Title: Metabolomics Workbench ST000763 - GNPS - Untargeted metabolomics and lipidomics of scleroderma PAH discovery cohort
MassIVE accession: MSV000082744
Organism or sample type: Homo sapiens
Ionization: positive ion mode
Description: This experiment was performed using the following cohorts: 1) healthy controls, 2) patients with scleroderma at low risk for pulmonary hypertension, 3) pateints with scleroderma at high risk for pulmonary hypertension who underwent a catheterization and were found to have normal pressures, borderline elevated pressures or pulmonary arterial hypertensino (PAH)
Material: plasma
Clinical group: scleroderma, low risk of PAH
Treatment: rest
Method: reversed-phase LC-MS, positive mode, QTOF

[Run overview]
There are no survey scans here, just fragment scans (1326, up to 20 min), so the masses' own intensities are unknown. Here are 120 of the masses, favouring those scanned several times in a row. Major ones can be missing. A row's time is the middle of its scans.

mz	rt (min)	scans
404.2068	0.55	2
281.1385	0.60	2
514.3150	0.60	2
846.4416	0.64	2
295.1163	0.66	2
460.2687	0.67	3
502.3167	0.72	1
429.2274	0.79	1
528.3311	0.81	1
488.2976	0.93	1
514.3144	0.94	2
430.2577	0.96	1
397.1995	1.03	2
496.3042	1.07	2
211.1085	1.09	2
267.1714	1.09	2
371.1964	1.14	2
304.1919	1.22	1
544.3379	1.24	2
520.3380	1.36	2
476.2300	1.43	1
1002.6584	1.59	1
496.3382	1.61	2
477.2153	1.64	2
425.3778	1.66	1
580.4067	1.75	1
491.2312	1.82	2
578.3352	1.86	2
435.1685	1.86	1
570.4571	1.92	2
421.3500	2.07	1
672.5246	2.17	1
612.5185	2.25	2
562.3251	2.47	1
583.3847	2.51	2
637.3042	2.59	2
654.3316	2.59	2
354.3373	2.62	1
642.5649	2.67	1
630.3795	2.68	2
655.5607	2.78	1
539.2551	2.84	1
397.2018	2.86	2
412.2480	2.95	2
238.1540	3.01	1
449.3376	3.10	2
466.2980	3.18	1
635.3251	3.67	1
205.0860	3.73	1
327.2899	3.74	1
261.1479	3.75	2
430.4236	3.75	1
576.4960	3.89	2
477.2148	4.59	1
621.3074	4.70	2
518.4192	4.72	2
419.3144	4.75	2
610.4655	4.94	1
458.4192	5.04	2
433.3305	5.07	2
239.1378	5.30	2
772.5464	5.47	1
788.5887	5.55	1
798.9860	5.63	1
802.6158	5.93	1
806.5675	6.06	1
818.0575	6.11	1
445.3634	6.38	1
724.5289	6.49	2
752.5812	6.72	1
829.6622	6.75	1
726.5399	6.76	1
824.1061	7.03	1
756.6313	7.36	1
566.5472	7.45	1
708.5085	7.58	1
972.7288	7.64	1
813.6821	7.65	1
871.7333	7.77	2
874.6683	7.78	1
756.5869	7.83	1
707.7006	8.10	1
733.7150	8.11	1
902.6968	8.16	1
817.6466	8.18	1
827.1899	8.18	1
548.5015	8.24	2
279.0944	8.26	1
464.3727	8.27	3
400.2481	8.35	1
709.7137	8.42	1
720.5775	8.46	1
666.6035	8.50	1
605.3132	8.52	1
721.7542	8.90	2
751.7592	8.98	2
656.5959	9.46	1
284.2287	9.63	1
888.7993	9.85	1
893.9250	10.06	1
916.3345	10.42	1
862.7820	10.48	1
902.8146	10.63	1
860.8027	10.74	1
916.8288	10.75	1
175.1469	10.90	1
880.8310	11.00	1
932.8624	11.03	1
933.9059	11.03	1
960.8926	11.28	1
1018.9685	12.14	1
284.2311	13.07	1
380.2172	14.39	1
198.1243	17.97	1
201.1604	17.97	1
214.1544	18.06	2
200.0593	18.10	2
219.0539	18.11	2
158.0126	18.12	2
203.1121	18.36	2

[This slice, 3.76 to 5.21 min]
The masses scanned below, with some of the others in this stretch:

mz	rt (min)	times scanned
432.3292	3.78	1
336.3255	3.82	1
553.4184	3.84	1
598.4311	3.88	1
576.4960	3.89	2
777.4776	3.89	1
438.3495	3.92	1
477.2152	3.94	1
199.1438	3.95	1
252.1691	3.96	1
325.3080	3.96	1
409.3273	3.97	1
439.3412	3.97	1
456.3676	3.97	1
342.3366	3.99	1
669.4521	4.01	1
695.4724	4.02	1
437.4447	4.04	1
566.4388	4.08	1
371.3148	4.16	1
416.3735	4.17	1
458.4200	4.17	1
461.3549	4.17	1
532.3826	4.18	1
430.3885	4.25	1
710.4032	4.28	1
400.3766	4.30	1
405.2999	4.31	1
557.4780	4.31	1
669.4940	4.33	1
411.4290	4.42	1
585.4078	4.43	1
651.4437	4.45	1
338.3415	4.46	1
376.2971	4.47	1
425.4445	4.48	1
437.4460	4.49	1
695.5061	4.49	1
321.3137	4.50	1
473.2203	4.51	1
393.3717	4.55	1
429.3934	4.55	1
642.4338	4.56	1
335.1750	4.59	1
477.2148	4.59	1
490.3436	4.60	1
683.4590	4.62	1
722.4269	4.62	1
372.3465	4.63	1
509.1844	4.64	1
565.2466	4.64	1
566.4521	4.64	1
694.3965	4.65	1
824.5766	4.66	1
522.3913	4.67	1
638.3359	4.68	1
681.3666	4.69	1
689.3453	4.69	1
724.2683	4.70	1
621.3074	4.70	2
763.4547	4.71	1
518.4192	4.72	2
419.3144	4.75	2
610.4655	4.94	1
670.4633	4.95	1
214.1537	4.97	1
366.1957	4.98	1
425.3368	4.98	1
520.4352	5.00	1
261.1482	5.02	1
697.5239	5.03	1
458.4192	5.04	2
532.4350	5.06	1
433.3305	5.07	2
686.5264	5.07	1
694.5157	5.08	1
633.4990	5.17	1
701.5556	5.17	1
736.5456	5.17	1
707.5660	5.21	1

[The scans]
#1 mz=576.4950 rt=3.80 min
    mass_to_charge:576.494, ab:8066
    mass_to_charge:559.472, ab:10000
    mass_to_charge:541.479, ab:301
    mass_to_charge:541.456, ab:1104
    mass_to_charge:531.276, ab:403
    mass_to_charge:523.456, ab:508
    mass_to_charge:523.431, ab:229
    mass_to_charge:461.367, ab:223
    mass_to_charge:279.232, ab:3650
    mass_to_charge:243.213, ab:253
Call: Mass differences fit NH3 to 559.472. Tentative formulas, best first: C36H66NO4+, score 0.79. The first would be C36H62O4 as [M+NH4]+. Assuming C36H66NO4+: fragments: 559.472 C36H63O4+, 279.232 C18H31O2+. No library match.

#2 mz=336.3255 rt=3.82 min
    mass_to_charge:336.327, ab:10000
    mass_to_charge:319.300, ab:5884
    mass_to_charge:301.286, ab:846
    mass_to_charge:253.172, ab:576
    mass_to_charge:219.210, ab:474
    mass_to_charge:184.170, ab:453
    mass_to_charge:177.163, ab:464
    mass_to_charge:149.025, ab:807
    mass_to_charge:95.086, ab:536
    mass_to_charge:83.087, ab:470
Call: Mass differences fit NH3 to 319.300. Assigned ions: 319.300 C22H39O+, 219.210 C16H27+, 177.163 C13H21+, 95.086 C7H11+. Tentative composition C22H42NO+. Estimated probability 0.83.

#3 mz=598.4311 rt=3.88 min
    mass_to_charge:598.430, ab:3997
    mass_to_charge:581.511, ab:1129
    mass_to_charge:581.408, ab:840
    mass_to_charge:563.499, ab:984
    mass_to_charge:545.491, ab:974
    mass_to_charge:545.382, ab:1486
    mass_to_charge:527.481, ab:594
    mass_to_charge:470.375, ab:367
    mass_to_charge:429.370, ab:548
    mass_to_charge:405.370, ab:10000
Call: Composition C33H60NO8+; not identified further. This scan alone may not settle the call.

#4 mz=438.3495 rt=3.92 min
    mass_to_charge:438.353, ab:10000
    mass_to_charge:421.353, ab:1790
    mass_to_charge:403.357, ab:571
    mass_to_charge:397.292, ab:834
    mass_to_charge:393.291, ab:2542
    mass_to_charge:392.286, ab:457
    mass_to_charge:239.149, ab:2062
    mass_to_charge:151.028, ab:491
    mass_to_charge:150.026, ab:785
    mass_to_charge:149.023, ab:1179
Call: Formula: undetermined. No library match.

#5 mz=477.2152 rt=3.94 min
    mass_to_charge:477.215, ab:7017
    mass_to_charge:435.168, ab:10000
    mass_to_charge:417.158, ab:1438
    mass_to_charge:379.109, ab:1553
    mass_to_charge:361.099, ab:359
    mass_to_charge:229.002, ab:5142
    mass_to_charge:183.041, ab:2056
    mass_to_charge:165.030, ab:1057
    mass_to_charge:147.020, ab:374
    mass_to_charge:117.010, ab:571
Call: Mass differences fit C3H6 to 435.168. Fragments: 435.168 C19H33O7P2+, 417.158 C19H31O6P2+, 379.109 C15H25O7P2+, 229.002 C5H11O6P2+. Tentative composition C22H39O7P2+. Estimated probability 0.74. Likely class: Benzene and substituted derivatives.

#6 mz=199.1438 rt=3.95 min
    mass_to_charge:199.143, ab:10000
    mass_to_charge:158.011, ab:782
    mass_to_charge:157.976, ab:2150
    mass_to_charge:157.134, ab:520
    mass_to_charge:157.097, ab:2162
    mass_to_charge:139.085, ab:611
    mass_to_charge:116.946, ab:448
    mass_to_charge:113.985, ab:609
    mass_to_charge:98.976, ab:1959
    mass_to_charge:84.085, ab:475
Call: Mass differences fit C2H2O to 157.134, C3H6 to 157.097. Low-mass fragments fit 157.134 C8H17N2O+. Formula: undetermined. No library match.

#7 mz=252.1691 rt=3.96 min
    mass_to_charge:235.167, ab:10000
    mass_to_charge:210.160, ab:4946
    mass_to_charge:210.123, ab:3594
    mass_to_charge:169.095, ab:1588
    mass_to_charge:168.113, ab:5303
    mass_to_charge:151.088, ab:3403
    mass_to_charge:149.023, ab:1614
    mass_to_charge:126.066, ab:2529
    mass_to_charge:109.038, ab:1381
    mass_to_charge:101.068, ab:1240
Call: Mass differences fit C2H2O to 210.160, C3H6 to 210.123. Low-mass fragments fit 126.066 C5H8N3O+. Tentative formulas, best first: C13H22N3O2+, score 0.29. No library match.

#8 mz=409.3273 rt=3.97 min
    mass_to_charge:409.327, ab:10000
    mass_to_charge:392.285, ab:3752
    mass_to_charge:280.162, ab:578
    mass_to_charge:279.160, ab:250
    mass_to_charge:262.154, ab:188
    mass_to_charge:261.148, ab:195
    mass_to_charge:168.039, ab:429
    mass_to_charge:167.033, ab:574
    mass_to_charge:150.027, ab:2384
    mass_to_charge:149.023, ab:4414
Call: Tentative composition C23H46NaO4+. This ion alone may not settle the call.

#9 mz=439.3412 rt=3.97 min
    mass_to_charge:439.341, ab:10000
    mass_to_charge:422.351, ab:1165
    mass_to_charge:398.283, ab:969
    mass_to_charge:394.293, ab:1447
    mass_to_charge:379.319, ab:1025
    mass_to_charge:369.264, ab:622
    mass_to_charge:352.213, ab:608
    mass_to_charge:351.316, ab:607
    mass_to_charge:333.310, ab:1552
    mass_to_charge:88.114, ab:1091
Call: Tentative composition C26H47O5+. This scan alone may not settle the call.

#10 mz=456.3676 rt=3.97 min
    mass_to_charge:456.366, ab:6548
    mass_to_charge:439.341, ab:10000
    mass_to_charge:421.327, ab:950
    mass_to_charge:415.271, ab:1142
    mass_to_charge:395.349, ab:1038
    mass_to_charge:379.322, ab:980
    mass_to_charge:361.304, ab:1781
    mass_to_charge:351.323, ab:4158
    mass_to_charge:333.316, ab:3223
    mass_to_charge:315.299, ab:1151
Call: Mass differences fit NH3 to 439.341. Ion C26H50NO5+, likely [M+NH4]+ of C26H46O5; structure open. This scan alone may not settle the call. Estimated probability 0.84.
Ranked candidates for C26H46O5 [M+NH4]+:
CCCCCCCCCCCCCCCCCC=C1CC(CO)(COC(C)=O)OC1=O: 21%
other: 79%

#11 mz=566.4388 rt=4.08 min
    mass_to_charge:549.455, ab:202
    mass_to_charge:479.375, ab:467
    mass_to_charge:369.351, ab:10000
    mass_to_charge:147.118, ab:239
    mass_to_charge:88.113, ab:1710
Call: Assigned product ions: 479.375 C29H51O5+, 369.351 C27H45+. [M+NH4]+ of C33H56O6; a weak lead is cholesteryl galactoside, CC(C)CCCC(C)C1CCC2C3CC=C4CC(OC5OC(CO)C(O)C(O)C5O)CCC4(C)C3CCC12C or something close to it. Estimated probability 0.66. Likely class: Steroids and steroid derivatives.

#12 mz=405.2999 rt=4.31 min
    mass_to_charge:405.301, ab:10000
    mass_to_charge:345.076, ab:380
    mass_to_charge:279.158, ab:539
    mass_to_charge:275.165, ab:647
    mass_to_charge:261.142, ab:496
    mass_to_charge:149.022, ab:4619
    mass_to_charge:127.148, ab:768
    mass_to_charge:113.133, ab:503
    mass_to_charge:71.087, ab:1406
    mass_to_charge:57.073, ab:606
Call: Composition C25H41O4+; not identified further. This scan alone may not settle the call.

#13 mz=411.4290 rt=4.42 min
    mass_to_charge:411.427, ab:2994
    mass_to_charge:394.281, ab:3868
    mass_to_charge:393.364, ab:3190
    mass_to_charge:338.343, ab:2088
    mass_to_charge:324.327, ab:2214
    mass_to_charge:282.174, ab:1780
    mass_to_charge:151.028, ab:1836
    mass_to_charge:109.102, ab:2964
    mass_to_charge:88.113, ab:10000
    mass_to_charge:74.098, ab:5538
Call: Fragments: 109.102 C8H13+, 88.113 C5H14N+. Tentative composition C26H55N2O+.

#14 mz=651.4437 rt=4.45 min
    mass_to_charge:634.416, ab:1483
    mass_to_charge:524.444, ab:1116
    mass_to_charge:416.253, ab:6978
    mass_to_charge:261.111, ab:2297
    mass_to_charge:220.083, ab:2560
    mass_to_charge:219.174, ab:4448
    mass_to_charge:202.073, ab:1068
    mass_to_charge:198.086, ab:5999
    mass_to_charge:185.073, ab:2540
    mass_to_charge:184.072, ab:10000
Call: Tentative formulas, best first: C36H60N4NaO5+, score 0.17. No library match.

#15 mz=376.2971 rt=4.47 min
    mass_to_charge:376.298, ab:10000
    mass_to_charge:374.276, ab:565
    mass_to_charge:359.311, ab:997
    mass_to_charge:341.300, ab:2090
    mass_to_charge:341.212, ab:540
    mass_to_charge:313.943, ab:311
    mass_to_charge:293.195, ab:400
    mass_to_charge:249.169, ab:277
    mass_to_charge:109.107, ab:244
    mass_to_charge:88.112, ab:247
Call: Low-mass fragments fit 88.112 C5H14N+. Formula: undetermined. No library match.

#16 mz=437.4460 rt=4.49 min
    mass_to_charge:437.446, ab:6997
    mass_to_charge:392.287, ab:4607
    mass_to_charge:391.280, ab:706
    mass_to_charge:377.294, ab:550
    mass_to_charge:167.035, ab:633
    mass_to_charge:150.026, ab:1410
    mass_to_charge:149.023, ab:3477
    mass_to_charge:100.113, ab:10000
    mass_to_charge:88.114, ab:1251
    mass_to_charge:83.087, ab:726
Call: Ion C28H57N2O+, likely [M+H]+ of C28H56N2O; structure open.

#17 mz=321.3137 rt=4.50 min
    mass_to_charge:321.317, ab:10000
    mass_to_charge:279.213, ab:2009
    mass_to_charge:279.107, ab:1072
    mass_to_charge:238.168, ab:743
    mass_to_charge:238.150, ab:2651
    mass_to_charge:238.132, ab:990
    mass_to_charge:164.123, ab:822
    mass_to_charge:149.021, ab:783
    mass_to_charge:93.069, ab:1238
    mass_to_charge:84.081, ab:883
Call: Low-mass fragments fit 93.069 C7H9+, 84.081 C5H10N+. Commonly read as 84.081 (lysine or pipecolate immonium), though other structures fit. Formula: undetermined. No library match.

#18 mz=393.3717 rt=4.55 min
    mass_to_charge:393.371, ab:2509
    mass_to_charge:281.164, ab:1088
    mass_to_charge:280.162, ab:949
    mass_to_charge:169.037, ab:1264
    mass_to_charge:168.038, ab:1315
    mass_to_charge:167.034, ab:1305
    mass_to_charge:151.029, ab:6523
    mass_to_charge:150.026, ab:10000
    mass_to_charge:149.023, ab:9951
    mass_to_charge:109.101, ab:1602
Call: Tentative composition C26H49O2+. This ion alone may not settle the call. Much of the strong signal is not assigned to this ion.

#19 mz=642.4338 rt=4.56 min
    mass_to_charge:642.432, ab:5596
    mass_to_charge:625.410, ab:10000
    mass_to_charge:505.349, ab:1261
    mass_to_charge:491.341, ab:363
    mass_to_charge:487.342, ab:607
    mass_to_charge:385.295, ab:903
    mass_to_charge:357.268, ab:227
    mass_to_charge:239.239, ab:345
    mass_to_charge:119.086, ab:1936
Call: Mass differences fit NH3 to 625.410. Low-mass fragments fit 119.086 C9H11+. Formula: undetermined. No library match.

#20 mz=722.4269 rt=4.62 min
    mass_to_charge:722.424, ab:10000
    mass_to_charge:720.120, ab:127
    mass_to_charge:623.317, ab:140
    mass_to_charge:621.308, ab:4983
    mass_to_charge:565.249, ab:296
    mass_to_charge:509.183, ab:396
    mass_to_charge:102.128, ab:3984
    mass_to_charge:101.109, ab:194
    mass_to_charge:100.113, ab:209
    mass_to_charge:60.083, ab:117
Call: Low-mass fragments fit 102.128 C6H16N+. Tentative formulas, best first: C33H65NNaO14+, score 0.09; C39H66NO7P2+, score 0.09. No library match.

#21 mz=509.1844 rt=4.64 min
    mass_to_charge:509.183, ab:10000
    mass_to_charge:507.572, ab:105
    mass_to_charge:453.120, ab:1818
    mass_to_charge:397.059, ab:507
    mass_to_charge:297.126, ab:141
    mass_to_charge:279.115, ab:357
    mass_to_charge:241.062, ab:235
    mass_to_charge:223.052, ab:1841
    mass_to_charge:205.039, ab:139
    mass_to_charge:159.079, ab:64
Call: Likely metal adduct ion. Estimated probability 0.66.

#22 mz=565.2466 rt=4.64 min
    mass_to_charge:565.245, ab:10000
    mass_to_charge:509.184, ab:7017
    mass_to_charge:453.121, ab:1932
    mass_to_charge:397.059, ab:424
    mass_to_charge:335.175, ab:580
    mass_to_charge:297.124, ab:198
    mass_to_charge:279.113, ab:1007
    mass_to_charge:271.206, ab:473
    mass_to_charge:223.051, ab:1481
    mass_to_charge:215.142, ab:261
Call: Fragment formulas: 509.184 C25H35O7P2+, 453.121 C21H27O7P2+, 335.175 C12H33O6P2+. Tentative composition C29H43O7P2+. Estimated probability 0.58.

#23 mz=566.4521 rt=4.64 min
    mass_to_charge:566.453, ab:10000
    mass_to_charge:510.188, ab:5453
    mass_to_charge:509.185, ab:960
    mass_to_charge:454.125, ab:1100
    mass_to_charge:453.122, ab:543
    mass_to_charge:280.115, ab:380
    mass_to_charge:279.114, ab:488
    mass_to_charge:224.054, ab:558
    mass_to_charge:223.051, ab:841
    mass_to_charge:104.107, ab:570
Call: Tentative composition C30H65NO6P+.

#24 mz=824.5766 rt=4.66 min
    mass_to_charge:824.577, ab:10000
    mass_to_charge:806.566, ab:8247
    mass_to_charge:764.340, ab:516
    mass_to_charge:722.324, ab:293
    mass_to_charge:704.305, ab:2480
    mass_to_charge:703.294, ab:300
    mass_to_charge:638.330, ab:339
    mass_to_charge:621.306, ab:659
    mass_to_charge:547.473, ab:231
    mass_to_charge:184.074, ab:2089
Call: Mass differences fit H2O to 806.566. A weak lead: PC 38:5;O, C46H82NO9P, [M+H]+. Estimated probability 0.62.

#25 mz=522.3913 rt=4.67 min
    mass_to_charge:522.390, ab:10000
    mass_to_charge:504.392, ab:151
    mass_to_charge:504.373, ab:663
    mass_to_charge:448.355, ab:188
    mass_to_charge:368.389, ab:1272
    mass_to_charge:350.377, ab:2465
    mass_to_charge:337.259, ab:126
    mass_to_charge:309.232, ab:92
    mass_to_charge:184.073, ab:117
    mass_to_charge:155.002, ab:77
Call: Assigned product ions: 448.355 C24H51NO4P+, 368.389 C24H50NO+, 350.377 C24H48N+. A weak lead: LPE O-22:1, C27H56NO6P, [M+H]+. Estimated probability 0.90.

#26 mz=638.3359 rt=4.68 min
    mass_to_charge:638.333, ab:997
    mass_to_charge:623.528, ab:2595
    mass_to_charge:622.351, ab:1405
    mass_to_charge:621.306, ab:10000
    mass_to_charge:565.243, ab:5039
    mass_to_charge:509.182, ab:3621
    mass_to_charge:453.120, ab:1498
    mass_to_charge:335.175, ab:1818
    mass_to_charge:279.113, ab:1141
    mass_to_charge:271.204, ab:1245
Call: Tentative composition C33H54NO7P2+. This ion alone may not settle the call.

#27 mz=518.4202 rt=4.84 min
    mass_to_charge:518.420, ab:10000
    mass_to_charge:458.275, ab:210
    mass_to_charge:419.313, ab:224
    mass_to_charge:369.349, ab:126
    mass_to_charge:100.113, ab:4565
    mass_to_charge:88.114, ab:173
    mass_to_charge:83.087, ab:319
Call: Low-mass fragments fit 100.113 C6H14N+. Tentative formulas, best first: C32H56NO4+, score 0.51. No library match.

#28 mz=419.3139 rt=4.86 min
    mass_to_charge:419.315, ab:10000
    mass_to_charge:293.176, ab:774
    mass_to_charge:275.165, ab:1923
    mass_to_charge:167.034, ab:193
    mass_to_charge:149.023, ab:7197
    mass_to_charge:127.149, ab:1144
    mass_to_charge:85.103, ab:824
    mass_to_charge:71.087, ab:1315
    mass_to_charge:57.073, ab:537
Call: Fragments: 293.176 C17H25O4+, 275.165 C17H23O3+, 149.023 C8H5O3+, 127.149 C9H19+. [M+H]+ of C26H42O4; probably Diisononyl phthalate, CC(C)CCCCCCOC(=O)c1ccccc1C(=O)OCCCCCCC(C)C or a near isomer. Estimated probability 0.76.

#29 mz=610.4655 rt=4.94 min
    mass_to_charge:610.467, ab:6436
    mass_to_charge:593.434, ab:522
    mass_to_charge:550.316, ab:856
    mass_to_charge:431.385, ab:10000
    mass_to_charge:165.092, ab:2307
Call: Tentative composition C35H64NO7+. This scan alone may not settle the call.

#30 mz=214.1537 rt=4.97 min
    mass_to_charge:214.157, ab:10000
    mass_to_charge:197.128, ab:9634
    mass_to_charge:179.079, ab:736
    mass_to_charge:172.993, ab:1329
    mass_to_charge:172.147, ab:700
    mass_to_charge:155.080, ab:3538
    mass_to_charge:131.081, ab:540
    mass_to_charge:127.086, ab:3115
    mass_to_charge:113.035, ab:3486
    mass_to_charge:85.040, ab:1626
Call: Mass differences fit NH3 to 197.128, C3H9N to 155.080. Low-mass fragments fit 131.081 C5H11N2O2+. Formula: undetermined. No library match.

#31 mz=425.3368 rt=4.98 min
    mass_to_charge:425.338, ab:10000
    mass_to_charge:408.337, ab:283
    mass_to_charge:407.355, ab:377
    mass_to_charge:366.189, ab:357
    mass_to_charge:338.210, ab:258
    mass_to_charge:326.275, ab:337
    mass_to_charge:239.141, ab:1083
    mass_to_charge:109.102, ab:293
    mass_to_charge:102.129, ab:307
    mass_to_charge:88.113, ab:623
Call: Low-mass fragments fit 109.102 C8H13+, 102.129 C6H16N+. Formula: undetermined. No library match.

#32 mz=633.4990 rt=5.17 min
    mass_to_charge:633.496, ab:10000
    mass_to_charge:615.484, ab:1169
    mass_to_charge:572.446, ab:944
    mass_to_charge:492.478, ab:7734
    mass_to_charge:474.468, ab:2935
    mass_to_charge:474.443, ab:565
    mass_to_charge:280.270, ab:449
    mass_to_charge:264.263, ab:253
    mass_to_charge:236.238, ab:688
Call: Peaks explained: 615.484 C34H68N2O5P+, 572.446 C32H63NO5P+, 492.478 C32H62NO2+, 474.468 C32H60NO+, 236.238 C16H30N+. Likely the lipid PE-Cer 32:1;O2 (C34H69N2O6P, [M+H]+). Estimated probability 0.79.

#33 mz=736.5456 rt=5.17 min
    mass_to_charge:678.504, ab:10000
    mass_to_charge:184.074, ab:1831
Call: Tentative formulas, best first: C39H79NO9P+, score 0.57. The first would be C39H78NO9P as [M+H]+. Assuming C39H79NO9P+: fragments: 678.504 C36H73NO8P+, 184.074 C5H15NO4P+. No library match.

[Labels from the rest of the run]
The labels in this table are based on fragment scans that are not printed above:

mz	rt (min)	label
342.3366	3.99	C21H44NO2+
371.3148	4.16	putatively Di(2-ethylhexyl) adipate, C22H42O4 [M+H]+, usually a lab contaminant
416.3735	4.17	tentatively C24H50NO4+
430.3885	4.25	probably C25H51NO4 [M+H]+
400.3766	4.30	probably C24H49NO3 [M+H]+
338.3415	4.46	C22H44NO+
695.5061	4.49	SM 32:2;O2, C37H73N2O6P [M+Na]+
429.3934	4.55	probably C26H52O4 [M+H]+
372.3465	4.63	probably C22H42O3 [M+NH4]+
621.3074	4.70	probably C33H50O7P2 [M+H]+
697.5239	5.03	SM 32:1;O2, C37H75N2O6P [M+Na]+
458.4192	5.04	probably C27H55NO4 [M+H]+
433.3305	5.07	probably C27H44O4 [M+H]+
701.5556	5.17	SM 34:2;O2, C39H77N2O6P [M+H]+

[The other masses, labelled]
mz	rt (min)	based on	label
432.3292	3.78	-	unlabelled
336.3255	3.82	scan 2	tentatively C22H42NO+
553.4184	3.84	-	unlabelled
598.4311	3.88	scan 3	probably C33H60NO8+
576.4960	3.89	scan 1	unlabelled
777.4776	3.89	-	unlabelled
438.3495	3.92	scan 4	unlabelled
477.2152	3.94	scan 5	tentatively C22H39O7P2+
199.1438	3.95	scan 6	unlabelled
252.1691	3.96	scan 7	unlabelled
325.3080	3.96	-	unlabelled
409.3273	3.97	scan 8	tentatively C23H46NaO4+
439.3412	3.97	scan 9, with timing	probably [M+H]+ of the molecule that gives 456.3676 (C26H46O5)
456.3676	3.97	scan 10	probably C26H46O5 [M+NH4]+
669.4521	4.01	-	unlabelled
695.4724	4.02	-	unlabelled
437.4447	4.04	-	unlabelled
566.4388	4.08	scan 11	tentatively cholesteryl galactoside or an isomer, C33H56O6 [M+NH4]+
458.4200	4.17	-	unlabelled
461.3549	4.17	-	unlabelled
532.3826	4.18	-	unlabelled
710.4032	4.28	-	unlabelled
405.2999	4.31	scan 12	probably C25H41O4+
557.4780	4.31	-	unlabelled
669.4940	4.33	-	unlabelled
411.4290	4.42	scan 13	tentatively C26H55N2O+
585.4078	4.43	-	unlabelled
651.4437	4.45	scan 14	unlabelled
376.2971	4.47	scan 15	unlabelled
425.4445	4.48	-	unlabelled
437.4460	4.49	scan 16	probably C28H56N2O [M+H]+
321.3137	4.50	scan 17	unlabelled
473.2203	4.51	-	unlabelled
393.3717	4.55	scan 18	tentatively C26H49O2+ (the spectrum may be mixed)
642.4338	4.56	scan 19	unlabelled
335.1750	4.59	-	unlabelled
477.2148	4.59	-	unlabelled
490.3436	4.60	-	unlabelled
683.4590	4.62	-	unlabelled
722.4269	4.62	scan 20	unlabelled
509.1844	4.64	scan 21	probably a metal adduct ion
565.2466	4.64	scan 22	tentatively C29H43O7P2+
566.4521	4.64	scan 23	tentatively C30H65NO6P+
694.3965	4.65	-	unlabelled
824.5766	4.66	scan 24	tentatively PC 38:5;O, C46H82NO9P [M+H]+
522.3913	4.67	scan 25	tentatively LPE O-22:1, C27H56NO6P [M+H]+
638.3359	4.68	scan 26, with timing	probably [M+NH4]+ of the molecule that gives 621.3074 (C33H50O7P2)
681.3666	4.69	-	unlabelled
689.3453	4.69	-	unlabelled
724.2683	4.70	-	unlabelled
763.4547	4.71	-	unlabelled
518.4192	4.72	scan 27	unlabelled
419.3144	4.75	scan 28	likely Diisononyl phthalate or an isomer, C26H42O4 [M+H]+, usually a lab contaminant
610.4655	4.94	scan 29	tentatively C35H64NO7+
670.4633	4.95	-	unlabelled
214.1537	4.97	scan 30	unlabelled
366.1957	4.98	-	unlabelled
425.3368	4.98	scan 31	unlabelled
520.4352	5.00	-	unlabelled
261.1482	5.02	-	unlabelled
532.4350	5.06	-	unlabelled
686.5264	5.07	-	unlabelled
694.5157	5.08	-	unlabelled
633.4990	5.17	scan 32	likely PE-Cer 32:1;O2, C34H69N2O6P [M+H]+
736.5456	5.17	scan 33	unlabelled
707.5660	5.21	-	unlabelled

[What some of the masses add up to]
- At 3.97 min, 2 masses probably come from one molecule, C26H46O5: 456.3676 [M+NH4]+ and 439.3412 [M+H]+.
- At 4.70 min, 2 masses probably come from one molecule, C33H50O7P2: 621.3074 [M+H]+ and 638.3359 [M+NH4]+.